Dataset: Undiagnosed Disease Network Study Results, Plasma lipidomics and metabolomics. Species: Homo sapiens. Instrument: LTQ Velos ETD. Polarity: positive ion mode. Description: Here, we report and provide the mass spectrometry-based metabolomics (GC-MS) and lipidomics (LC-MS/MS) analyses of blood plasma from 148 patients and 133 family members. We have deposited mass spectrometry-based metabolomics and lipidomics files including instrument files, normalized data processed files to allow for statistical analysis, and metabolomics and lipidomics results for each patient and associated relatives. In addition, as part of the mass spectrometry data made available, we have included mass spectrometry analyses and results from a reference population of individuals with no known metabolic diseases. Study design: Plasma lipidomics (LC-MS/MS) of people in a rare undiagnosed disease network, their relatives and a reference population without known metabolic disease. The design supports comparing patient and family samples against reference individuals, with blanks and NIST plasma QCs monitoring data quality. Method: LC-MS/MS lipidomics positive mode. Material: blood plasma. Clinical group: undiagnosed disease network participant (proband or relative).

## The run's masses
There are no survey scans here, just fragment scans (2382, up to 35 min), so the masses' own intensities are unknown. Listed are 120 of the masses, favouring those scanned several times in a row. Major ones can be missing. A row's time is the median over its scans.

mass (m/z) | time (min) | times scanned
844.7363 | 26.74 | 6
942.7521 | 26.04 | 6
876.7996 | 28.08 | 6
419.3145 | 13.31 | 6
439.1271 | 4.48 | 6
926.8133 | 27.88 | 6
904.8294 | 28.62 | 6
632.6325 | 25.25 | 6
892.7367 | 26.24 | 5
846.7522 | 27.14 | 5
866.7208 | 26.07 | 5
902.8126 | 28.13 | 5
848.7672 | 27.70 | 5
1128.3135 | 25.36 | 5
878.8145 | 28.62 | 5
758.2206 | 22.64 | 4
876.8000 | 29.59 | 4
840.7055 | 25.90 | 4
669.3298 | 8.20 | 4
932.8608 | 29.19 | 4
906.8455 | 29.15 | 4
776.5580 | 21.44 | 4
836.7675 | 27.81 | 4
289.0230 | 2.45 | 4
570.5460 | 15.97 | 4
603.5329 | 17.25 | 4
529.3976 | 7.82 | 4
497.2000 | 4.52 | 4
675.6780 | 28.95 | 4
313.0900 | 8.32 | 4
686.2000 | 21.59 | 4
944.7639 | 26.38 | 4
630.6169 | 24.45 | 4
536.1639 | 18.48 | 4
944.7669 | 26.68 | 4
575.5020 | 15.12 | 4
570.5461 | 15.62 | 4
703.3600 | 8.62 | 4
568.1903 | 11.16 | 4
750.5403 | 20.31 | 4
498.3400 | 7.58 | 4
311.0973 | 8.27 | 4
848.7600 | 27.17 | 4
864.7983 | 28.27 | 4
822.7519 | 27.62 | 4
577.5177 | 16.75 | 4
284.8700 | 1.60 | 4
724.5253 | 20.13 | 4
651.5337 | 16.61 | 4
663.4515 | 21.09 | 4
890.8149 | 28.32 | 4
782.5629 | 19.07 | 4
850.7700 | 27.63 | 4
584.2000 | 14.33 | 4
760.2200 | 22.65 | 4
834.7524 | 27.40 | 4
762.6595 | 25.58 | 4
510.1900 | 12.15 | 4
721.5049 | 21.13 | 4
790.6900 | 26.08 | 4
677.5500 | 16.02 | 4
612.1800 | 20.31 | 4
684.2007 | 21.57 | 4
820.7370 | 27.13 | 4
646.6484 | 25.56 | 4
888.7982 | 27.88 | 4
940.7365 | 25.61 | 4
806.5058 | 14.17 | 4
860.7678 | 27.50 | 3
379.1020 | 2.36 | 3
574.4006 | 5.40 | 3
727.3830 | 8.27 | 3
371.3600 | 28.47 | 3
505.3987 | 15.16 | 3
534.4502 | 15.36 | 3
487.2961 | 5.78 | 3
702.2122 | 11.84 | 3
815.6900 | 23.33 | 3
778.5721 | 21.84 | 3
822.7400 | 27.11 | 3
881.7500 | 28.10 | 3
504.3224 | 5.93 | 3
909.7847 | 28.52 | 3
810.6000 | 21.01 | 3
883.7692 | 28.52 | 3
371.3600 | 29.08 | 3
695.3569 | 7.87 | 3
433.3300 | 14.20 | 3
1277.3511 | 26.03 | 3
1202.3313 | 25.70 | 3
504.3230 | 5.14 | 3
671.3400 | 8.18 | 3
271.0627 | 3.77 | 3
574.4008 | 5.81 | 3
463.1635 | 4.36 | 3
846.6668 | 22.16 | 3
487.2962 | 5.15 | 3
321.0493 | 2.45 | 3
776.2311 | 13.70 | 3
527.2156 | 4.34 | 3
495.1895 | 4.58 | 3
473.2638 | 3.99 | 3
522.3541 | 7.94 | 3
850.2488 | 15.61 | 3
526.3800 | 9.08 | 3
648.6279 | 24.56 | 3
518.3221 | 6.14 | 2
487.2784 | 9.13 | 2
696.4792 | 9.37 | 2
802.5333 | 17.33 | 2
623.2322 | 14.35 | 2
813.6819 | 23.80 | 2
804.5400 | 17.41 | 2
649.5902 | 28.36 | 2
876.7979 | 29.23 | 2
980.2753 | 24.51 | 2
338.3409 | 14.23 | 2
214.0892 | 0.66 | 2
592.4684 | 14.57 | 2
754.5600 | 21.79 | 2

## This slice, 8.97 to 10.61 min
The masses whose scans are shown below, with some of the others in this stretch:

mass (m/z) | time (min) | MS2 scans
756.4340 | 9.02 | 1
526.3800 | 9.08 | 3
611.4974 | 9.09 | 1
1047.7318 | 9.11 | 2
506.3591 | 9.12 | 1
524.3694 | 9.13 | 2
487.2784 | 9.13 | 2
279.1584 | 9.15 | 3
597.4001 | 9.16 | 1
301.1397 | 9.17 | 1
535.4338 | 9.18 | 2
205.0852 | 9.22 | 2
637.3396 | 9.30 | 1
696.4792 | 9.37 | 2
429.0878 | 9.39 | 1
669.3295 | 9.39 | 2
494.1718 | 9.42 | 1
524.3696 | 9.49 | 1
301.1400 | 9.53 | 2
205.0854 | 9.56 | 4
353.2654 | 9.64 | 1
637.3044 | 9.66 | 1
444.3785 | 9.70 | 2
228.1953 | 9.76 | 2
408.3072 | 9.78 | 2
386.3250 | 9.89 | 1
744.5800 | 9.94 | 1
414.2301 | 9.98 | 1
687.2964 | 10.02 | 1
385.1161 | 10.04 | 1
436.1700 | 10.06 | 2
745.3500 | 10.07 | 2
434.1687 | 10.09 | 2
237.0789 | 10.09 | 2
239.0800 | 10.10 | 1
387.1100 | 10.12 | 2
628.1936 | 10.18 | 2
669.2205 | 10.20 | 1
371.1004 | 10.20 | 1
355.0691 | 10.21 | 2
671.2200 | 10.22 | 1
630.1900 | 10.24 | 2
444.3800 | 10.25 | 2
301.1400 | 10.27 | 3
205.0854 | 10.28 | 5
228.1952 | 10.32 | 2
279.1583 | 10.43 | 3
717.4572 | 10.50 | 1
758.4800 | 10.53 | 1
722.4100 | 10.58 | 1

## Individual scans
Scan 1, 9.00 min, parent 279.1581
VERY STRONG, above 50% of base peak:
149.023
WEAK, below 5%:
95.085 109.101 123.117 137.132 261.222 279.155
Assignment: Tentatively Dibutyl phthalate, CCCCOC(=O)c1ccccc1C(=O)OCCCC or a related isomer (C16H22O4, [M+H]+). Class: Benzene and substituted derivatives.
Annotated peaks:
- 149.023 C8H5O3+
- 95.085 C7H11+

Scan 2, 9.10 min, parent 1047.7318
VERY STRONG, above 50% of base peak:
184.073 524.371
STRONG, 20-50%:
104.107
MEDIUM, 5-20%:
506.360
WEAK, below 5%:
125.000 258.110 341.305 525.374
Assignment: The ion is C52H109N2O14P2+. Class: Glycerophospholipids.
Annotated peaks:
- 506.360 C26H53NO6P+
- 184.073 C5H15NO4P+
- 104.107 C5H14NO+

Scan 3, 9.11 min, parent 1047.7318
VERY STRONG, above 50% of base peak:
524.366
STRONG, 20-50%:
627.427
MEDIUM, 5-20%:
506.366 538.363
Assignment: The ion is C52H109N2O14P2+. Another ion of the same compound would help confirm this. Much of the strong signal is not assigned to this ion.

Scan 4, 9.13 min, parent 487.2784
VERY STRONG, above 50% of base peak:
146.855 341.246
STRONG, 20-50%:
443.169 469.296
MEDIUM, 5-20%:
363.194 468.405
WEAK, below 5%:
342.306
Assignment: Ion formula probably C23H45NaO7P+. This scan alone may not settle the call.

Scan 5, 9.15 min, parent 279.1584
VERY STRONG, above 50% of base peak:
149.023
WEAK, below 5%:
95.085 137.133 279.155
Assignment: Tentatively Dibutyl phthalate, CCCCOC(=O)c1ccccc1C(=O)OCCCC or a related isomer (C16H22O4, [M+H]+). Class: Benzene and substituted derivatives.
Annotated peaks:
- 149.023 C8H5O3+

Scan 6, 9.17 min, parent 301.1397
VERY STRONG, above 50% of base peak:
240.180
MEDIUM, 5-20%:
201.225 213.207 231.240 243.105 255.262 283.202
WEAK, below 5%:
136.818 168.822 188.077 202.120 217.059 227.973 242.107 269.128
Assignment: The ion is C16H22NaO4+. Another ion of the same compound would help confirm this.

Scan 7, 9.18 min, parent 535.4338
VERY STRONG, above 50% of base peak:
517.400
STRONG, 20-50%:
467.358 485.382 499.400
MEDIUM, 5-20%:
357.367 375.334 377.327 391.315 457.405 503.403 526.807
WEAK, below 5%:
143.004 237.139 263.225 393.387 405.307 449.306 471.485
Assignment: Ion formula probably C33H59O5+. This scan alone may not settle the call. Much of the strong signal is not assigned to this ion.

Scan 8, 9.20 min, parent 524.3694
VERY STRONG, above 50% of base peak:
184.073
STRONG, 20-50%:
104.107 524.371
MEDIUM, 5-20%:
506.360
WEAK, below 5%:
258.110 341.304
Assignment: Lipid: LPC 18:0 (C26H54NO7P, [M+H]+).
Annotated peaks:
- 524.371 C26H55NO7P+ (precursor)
- 506.360 C26H53NO6P+ (H2O lost)
- 184.073 C5H15NO4P+
- 104.107 C5H14NO+

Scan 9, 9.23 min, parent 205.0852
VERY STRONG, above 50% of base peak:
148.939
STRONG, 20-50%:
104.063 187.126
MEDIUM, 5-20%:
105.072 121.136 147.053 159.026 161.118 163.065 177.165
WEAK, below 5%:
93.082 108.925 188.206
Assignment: Ion formula probably C12H13O3+. This scan alone may not settle the call. Much of the strong signal is not assigned to this ion.

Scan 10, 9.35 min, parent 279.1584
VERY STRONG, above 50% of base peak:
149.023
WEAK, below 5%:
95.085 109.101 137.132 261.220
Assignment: Tentatively Dibutyl phthalate, CCCCOC(=O)c1ccccc1C(=O)OCCCC or a related isomer (C16H22O4, [M+H]+). Class: Benzene and substituted derivatives.
Annotated peaks:
- 149.023 C8H5O3+

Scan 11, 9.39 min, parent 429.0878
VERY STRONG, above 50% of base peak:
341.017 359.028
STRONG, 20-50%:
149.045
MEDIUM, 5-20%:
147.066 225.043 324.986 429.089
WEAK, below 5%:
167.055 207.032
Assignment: Likely siloxane background ion.

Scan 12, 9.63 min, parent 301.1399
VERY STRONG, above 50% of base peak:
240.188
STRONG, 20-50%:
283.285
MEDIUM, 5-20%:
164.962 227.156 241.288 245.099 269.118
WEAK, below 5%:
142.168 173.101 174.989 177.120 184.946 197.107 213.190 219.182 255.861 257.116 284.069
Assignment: The ion is C16H22NaO4+. Another ion of the same compound would help confirm this.

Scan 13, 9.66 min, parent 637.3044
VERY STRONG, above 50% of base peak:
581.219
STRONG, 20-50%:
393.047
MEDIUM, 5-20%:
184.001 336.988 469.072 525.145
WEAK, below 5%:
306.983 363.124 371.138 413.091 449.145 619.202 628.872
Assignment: Ion formula probably C33H51O8P2+. This scan alone may not settle the call.

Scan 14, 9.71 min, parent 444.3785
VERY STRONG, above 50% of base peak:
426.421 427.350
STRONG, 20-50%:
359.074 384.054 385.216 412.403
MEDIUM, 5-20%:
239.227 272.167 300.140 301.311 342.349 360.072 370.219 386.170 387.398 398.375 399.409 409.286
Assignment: Likely siloxane background ion. This scan alone may not settle the call.

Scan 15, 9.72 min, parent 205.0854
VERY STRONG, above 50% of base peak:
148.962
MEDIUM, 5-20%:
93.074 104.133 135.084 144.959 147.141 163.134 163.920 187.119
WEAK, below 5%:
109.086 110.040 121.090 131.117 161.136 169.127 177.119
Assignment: Ion formula probably C12H13O3+. This scan alone may not settle the call. Much of the strong signal is not assigned to this ion.

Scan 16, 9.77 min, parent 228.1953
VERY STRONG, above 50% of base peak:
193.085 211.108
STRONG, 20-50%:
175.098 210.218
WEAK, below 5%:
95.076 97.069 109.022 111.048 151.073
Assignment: Ion formula probably C13H26NO2+. This scan alone may not settle the call. Much of the strong signal is not assigned to this ion.

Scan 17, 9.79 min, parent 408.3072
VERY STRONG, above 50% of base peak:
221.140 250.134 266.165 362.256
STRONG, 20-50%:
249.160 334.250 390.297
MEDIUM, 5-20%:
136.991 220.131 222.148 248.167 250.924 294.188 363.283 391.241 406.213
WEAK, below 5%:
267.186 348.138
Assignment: Ion formula probably C22H43NNaO4+. Another ion of the same compound would help confirm this. Much of the strong signal is not assigned to this ion.

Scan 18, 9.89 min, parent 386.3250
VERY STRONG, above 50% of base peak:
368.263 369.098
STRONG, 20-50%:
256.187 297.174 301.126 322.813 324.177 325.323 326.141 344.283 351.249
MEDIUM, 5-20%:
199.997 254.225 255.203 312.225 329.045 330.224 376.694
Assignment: Formula: undetermined. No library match.

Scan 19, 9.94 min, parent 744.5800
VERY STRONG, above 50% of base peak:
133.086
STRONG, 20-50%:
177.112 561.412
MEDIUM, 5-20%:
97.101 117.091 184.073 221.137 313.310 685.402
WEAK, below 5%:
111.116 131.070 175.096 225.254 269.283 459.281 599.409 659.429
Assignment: Likely formula C38H78O12 ([M+NH4]+, ion C38H82NO12+).
Structure candidates for C38H78O12 [M+NH4]+, most likely first:
- CCCCCCCCCCCCCCCCOCCOCCOCCOCCOCCOCCOCCOCCOCCOCCOCCO (48%)
- none of these (52%)
Annotated peaks:
- 313.310 C20H41O2+
- 177.112 C8H17O4+
- 175.096 C8H15O4+
- 133.086 C6H13O3+
- 131.070 C6H11O3+
- 117.091 C6H13O2+
- 97.101 C7H13+

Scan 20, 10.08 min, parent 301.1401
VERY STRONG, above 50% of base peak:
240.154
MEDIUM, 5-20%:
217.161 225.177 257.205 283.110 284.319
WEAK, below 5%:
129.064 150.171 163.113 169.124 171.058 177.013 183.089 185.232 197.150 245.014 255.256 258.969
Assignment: Ion formula probably C16H22NaO4+. This scan alone may not settle the call.

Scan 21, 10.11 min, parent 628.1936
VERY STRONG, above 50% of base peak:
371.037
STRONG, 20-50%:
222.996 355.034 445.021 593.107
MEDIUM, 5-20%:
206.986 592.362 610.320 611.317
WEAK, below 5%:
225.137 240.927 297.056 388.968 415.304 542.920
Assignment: Likely siloxane background ion. This scan alone may not settle the call.

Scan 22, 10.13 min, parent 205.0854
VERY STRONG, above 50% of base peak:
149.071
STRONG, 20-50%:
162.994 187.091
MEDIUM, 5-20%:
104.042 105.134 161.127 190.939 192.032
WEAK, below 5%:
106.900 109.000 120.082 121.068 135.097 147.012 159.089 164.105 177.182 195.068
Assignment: Ion formula probably C12H13O3+. This scan alone may not settle the call. Much of the strong signal is not assigned to this ion.

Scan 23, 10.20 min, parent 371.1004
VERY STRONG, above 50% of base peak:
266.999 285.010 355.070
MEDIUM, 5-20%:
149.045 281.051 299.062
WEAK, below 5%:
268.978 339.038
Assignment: Likely siloxane background ion. This scan alone may not settle the call.

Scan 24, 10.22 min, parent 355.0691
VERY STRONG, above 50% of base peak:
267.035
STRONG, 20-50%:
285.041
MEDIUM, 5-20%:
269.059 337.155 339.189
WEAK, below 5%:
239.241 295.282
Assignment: Likely siloxane background ion. This scan alone may not settle the call.

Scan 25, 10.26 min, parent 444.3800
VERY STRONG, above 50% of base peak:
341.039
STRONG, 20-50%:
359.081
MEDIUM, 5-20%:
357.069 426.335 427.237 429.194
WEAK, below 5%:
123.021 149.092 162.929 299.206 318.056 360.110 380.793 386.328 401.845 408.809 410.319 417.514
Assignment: Likely siloxane background ion. This scan alone may not settle the call.

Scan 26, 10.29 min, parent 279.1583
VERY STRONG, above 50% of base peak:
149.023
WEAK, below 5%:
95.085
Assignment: Tentatively Dibutyl phthalate, CCCCOC(=O)c1ccccc1C(=O)OCCCC or a related isomer (C16H22O4, [M+H]+). Class: Benzene and substituted derivatives.
Annotated peaks:
- 149.023 C8H5O3+

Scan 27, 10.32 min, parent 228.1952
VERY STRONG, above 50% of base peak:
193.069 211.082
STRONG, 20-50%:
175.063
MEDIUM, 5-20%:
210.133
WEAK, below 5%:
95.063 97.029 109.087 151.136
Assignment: Ion formula probably C13H26NO2+. This scan alone may not settle the call. Much of the strong signal is not assigned to this ion.

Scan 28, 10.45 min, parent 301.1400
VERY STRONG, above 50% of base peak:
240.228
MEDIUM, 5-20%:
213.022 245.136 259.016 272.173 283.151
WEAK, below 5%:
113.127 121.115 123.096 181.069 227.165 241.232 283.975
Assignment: The ion is C16H22NaO4+. Another ion of the same compound would help confirm this.

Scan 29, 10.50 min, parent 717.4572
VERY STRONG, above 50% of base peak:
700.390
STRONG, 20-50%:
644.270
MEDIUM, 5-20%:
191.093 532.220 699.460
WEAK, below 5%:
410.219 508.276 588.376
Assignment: Ion formula probably C42H61N4O6+. This scan alone may not settle the call. Much of the strong signal is not assigned to this ion.

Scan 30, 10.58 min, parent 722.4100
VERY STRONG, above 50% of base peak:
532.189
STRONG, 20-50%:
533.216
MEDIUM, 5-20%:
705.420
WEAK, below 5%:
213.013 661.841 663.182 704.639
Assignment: Ion formula probably C42H57N3NaO6+. This scan alone may not settle the call.

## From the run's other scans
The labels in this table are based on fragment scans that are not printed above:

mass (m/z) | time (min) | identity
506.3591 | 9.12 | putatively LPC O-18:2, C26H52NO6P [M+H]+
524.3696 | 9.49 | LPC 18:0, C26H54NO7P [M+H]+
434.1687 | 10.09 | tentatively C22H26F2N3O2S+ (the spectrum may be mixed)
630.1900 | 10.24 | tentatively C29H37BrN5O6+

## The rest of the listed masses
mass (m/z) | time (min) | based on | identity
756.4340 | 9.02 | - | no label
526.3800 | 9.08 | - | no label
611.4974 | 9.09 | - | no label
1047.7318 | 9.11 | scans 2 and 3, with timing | probably [2M+H]+ of the molecule that gives 524.3694 (LPC 18:0)
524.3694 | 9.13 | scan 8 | LPC 18:0, C26H54NO7P [M+H]+
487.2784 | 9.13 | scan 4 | tentatively C23H45NaO7P+
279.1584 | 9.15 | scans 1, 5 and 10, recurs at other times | tentatively Dibutyl phthalate or an isomer, C16H22O4 [M+H]+, usually a lab contaminant (perhaps background, or a peak's tail)
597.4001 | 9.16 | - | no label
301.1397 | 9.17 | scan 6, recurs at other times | probably C16H22NaO4+ (perhaps background, or a peak's tail)
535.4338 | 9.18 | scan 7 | tentatively C33H59O5+ (the spectrum may be mixed)
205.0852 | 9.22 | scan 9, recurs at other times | tentatively C12H13O3+ (the spectrum may be mixed) (perhaps background, or a peak's tail)
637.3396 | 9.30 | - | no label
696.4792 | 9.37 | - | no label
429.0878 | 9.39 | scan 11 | probably a siloxane background ion
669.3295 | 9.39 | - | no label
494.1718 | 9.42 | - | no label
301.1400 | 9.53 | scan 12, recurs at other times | probably C16H22NaO4+ (perhaps background, or a peak's tail)
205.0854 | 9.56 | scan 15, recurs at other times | tentatively C12H13O3+ (the spectrum may be mixed) (perhaps background, or a peak's tail)
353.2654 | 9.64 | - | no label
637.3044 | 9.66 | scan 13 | tentatively C33H51O8P2+
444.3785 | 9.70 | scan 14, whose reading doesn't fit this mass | no label
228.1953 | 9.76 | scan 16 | tentatively C13H26NO2+ (the spectrum may be mixed)
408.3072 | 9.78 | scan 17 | tentatively C22H43NNaO4+ (the spectrum may be mixed)
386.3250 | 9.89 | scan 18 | no label
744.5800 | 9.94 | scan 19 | probably C38H78O12 [M+NH4]+
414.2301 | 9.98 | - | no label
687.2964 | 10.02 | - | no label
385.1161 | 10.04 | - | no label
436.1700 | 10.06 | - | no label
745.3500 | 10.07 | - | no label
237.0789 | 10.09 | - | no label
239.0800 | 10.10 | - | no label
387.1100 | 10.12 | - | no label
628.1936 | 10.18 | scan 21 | probably a siloxane background ion
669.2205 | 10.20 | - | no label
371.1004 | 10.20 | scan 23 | probably a siloxane background ion
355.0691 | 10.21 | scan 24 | probably a siloxane background ion
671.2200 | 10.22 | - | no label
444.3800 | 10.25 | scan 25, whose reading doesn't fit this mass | no label
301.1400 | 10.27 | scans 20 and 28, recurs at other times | tentatively C16H22NaO4+ (perhaps background, or a peak's tail)
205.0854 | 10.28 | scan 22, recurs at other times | tentatively C12H13O3+ (the spectrum may be mixed) (perhaps background, or a peak's tail)
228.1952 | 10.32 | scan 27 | tentatively C13H26NO2+ (the spectrum may be mixed)
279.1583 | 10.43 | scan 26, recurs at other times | tentatively Dibutyl phthalate or an isomer, C16H22O4 [M+H]+, usually a lab contaminant (perhaps background, or a peak's tail)
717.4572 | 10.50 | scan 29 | tentatively C42H61N4O6+ (the spectrum may be mixed)
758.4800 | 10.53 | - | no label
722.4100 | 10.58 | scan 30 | tentatively C42H57N3NaO6+

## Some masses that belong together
- At 9.13 min, 2 masses probably come from one molecule, LPC 18:0 (C26H54NO7P): 524.3694 [M+H]+ and 1047.7318 [2M+H]+.